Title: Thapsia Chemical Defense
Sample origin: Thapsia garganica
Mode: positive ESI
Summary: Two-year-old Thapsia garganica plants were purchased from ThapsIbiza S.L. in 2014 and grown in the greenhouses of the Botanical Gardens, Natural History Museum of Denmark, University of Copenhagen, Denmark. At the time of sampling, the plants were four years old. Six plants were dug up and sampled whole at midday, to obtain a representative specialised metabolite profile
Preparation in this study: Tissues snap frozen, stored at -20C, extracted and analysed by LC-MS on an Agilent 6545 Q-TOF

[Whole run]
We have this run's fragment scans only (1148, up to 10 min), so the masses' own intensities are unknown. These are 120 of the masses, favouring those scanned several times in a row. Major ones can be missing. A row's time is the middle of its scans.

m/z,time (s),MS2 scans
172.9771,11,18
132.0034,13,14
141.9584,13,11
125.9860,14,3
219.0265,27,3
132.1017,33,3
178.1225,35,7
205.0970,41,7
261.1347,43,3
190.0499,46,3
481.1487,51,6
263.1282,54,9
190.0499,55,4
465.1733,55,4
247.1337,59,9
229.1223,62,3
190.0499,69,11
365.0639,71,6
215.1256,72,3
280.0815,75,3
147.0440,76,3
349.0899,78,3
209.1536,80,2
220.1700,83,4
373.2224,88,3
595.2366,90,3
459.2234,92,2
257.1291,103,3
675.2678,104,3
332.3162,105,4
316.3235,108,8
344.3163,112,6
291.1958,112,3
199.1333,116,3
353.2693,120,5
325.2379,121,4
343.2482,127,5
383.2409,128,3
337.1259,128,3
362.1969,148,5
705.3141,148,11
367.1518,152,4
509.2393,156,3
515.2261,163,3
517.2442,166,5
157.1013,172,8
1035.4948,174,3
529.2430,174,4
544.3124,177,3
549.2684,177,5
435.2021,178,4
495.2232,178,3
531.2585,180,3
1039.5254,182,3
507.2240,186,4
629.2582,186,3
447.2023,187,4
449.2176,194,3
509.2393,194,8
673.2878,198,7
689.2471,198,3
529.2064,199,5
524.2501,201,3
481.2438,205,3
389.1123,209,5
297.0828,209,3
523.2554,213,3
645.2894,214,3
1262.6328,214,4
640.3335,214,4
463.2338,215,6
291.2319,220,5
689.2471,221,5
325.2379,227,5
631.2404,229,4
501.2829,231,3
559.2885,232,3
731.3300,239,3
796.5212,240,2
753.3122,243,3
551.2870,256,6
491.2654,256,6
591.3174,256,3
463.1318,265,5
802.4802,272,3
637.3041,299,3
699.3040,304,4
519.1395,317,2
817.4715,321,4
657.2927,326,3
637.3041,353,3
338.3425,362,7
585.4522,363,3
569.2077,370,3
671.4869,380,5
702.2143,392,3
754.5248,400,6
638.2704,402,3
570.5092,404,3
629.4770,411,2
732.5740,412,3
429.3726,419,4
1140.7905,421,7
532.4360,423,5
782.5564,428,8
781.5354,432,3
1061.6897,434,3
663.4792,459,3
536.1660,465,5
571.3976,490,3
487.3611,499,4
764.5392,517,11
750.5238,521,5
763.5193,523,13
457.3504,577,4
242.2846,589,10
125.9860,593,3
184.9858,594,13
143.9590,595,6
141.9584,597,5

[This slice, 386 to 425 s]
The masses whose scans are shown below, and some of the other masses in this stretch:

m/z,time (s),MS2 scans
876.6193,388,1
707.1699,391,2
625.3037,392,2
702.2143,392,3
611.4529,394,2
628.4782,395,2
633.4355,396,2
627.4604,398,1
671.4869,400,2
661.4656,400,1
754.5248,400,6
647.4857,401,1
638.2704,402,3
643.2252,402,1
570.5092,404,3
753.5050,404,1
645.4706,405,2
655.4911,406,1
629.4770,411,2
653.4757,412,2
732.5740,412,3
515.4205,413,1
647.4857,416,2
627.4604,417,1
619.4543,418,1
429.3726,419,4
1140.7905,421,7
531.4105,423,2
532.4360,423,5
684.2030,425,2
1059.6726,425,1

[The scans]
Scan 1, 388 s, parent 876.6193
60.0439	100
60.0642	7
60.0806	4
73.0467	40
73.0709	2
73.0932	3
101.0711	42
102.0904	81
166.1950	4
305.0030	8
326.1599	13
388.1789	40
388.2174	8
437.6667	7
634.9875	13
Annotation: Fragments with one fitting formula: 101.0711 C4H9N2O+, 60.0439 C2H6NO+.

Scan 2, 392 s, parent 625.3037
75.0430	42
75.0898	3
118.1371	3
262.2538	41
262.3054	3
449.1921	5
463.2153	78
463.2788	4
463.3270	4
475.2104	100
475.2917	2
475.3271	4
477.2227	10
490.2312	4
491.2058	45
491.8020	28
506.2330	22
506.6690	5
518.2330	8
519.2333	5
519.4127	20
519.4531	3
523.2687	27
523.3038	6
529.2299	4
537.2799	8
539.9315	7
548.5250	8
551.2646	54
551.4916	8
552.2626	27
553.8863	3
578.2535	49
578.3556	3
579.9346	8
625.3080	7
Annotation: C36H41N4O6+; most likely C36H40N4O6 as [M+H]+. No structure assigned. A better scan would help confirm this. Confidence 0.83.
Chance of each structure for C36H40N4O6 [M+H]+: 22% CCC1c2cc3[nH]c4c(c3C)C(=O)C(C(=O)OC)c4c3nc(cc4[nH]c(cc(n2)C1C)c(C(C)=O)c4C)C(C)C3CCC(=O)OC; 11% COC(=O)CCc1c2[nH]c(c1C)C=c1[nH]c(c(C)c1C(C)=O)=Cc1[nH]c(c(C)c1C(C)=O)C=c1[nH]c(c(CCC(=O)OC)c1C)=C2; 9% COC(=O)CCC1=C(C)c2cc3[nH]c(cc3C)cc3[nH]c(cc4nc(cc1n2)C(CCC(=O)OC)=C4C)c(CCC(=O)OC)c3C; 58% other
Peak formulas, by exact mass: 552.2626: C34H36N2O5+•; 551.2646: C33H35N4O4+ (C3H6O2 lost); 529.2299: C31H33N2O6+ (C5H8N2 lost); 523.3038: C33H39N4O2+; 523.2687: C32H35N4O3+; 518.2330: C34H32NO4+; 506.2330: C33H32NO4+; 491.2058: C30H27N4O3+; 490.2312: C28H32N3O5+; 477.2227: C29H33O6+; 463.2153: C34H27N2+; 449.1921: C27H29O6+; 262.2538: C18H32N+; 75.0430: C3H7O2+

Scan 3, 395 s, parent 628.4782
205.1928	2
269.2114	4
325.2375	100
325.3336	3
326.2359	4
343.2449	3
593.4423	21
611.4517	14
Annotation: Best ion formula, uncertain: C35H66NO8+. Confidence 0.66.
Peak formulas, by exact mass: 611.4517: C35H63O8+ (NH3 lost); 593.4423: C35H61O7+ (H2O + NH3 lost); 325.2375: C19H33O4+

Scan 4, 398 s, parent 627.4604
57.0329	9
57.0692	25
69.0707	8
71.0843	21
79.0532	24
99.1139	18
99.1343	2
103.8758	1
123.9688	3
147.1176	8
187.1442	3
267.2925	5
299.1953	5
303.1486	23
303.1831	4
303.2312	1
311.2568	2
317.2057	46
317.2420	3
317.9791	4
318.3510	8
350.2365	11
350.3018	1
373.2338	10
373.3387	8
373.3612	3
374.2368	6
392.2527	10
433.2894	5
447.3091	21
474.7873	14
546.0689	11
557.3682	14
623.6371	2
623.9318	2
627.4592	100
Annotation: Fragments with one fitting formula: 147.1176 C11H15+, 71.0843 C5H11+, 69.0707 C5H9+, 57.0692 C4H9+, 57.0329 C3H5O+.

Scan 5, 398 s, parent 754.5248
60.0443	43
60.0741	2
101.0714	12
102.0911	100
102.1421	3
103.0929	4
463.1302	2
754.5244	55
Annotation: Fragments with one fitting formula: 101.0714 C4H9N2O+, 60.0443 C2H6NO+.

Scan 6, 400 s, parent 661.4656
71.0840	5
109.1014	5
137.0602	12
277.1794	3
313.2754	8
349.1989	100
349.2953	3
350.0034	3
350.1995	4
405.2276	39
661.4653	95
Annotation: C37H66NaO8+; most likely C37H66O8 as [M+Na]+. No structure assigned. Confidence 0.97.
Chance of each structure for C37H66O8 [M+Na]+: 16% CCCCCC(O)C=CC1C(O)CC(O)C1CC=CCC(=O)OCC(O)COC(=O)CCCCCCCCCCCCC(C)C; 9% CCCCCCCCCCCCCCCC(=O)OCC(O)COC(=O)CC=CCC1C(O)CC(O)C1C=CC(O)CCCCC; 3% CCCCCC(O)C=CC1C(O)CC(O)C1CC=CCC(=O)OC(CO)COC(=O)CCCCCCCCCCCCC(C)C; 3% CCCCCCCCCCCCCCCC(=O)OCC(CO)OC(=O)CC=CCC1C(O)CC(O)C1C=CC(O)CCCCC; 69% other
Peak formulas, by exact mass: 661.4653: precursor; 137.0602: C8H9O2+; 109.1014: C8H13+

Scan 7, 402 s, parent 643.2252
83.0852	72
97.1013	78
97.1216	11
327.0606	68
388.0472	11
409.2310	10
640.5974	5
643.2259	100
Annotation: Fragments with one fitting formula: 97.1013 C7H13+, 83.0852 C6H11+.

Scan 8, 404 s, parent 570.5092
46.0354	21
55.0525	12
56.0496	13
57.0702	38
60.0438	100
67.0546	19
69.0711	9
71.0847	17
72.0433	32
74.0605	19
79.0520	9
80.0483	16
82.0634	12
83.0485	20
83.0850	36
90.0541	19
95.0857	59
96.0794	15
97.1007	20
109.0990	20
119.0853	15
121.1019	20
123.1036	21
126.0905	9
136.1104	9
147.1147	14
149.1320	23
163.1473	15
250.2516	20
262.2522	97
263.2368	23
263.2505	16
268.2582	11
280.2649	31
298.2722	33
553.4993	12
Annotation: Best ion formula, uncertain: C34H68NO5+. Confidence 0.80.
Peak formulas, by exact mass: 298.2722: C18H36NO2+; 263.2368: C18H31O+; 262.2522: C18H32N+; 250.2516: C17H32N+; 163.1473: C12H19+; 149.1320: C11H17+; 121.1019: C9H13+; 119.0853: C9H11+; 97.1007: C7H13+; 95.0857: C7H11+; 83.0850: C6H11+; 83.0485: C5H7O+; 71.0847: C5H11+; 67.0546: C5H7+; 57.0702: C4H9+

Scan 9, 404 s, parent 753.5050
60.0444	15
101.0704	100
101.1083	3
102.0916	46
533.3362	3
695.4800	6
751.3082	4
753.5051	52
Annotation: Fragments with one fitting formula: 102.0916 C5H12NO+, 101.0704 C4H9N2O+, 60.0444 C2H6NO+.

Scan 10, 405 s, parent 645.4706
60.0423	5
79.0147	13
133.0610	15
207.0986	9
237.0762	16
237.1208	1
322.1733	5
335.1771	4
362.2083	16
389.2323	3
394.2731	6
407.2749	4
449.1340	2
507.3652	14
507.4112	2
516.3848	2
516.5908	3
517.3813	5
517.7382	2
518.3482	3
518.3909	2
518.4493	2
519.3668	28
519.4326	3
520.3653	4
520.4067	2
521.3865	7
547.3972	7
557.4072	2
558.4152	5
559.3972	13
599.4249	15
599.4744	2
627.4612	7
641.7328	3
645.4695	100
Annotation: C37H66NaO7+; most likely C37H66O7 as [M+Na]+. No structure assigned. A better scan would help confirm this. Confidence 0.85.
Peak formulas, by exact mass: 645.4695: precursor; 627.4612: C37H64NaO6+ (H2O lost); 599.4249: C35H60NaO6+ (C2H6O lost); 517.3813: C30H54NaO5+; 237.0762: C12H13O5+; 207.0986: C10H16NaO3+; 133.0610: C7H10NaO+; 79.0147: C3H4NaO+

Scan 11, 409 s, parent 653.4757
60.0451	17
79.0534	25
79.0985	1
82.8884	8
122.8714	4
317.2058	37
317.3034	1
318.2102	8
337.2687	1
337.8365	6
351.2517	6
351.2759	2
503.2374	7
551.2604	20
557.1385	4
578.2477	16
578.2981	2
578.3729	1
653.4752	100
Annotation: Best ion formula, uncertain: C39H66NaO6+. A better scan would help confirm this.

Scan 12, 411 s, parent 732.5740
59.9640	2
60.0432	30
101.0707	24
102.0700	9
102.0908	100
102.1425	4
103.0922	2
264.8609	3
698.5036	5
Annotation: Fragments with one fitting formula: 101.0707 C4H9N2O+, 60.0432 C2H6NO+.

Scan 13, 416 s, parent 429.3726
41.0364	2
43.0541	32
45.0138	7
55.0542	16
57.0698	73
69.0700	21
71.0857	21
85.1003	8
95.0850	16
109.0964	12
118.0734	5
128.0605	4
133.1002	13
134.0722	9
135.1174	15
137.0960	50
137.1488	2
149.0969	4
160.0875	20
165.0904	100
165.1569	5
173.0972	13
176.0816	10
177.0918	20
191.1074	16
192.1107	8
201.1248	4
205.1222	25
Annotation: C29H49O2+; most likely C29H48O2 as [M+H]+. No structure assigned. Confidence 0.82. Likely class: Prenol lipids.
Peak formulas, by exact mass: 205.1222: C13H17O2+; 191.1074: C12H15O2+; 176.0816: C11H12O2+•; 165.0904: C10H13O2+; 160.0875: C11H12O+•; 137.0960: C9H13O+; 135.1174: C10H15+; 133.1002: C10H13+; 95.0850: C7H11+; 85.1003: C6H13+; 71.0857: C5H11+; 69.0700: C5H9+; 57.0698: C4H9+; 55.0542: C4H7+; 43.0541: C3H7+

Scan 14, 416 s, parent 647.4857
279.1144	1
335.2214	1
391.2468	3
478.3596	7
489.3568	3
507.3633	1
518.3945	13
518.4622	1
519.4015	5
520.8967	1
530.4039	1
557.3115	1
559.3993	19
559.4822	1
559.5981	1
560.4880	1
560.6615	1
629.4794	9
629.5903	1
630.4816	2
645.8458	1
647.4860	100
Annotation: Best ion formula, uncertain: C37H68NaO7+. This ion alone may not settle the call. Confidence 0.70.
Peak formulas, by exact mass: 647.4860: precursor; 559.3993: C32H56NaO6+ (C5H12O lost); 489.3568: C28H50NaO5+; 391.2468: C21H36NaO5+; 335.2214: C20H31O4+

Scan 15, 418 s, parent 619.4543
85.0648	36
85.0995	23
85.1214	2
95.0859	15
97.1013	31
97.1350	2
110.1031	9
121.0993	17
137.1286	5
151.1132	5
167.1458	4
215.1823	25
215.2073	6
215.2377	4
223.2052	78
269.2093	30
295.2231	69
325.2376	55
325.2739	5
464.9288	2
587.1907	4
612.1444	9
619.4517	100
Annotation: Best ion formula, uncertain: C35H64NaO7+. A better scan would help confirm this. Confidence 0.83.
Peak formulas, by exact mass: 619.4517: precursor; 325.2739: C20H37O3+; 325.2376: C19H33O4+; 295.2231: C16H32NaO3+; 223.2052: C15H27O+; 215.2377: C14H31O+; 97.1013: C7H13+; 95.0859: C7H11+; 85.0648: C5H9O+

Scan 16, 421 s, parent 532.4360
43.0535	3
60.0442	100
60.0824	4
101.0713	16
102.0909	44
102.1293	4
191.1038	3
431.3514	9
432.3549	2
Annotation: Fragments with one fitting formula: 101.0713 C4H9N2O+, 60.0442 C2H6NO+.

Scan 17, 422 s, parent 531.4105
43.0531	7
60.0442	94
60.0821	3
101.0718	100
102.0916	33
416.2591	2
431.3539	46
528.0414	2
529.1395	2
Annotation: Fragments with one fitting formula: 102.0916 C5H12NO+, 101.0718 C4H9N2O+, 60.0442 C2H6NO+, 43.0531 C3H7+.

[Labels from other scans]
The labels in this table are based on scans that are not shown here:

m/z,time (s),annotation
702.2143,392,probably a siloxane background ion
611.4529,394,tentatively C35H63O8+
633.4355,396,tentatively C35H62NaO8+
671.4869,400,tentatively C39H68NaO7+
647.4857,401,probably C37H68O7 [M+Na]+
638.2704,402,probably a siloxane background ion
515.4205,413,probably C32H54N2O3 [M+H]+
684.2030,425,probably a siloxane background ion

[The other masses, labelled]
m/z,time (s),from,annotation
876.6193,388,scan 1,no label
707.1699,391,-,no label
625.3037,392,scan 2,probably C36H40N4O6 [M+H]+
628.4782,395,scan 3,tentatively C35H66NO8+
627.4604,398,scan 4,no label
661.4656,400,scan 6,probably C37H66O8 [M+Na]+
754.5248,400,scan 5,no label
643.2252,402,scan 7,no label
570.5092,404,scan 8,tentatively C34H68NO5+
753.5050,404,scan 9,no label
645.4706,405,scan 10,probably C37H66O7 [M+Na]+
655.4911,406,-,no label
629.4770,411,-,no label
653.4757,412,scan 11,tentatively C39H66NaO6+
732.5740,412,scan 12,no label
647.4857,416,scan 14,tentatively C37H68NaO7+
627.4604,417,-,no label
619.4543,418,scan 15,tentatively C35H64NaO7+
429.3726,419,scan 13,probably C29H48O2 [M+H]+
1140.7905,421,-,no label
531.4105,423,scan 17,no label
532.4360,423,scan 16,no label
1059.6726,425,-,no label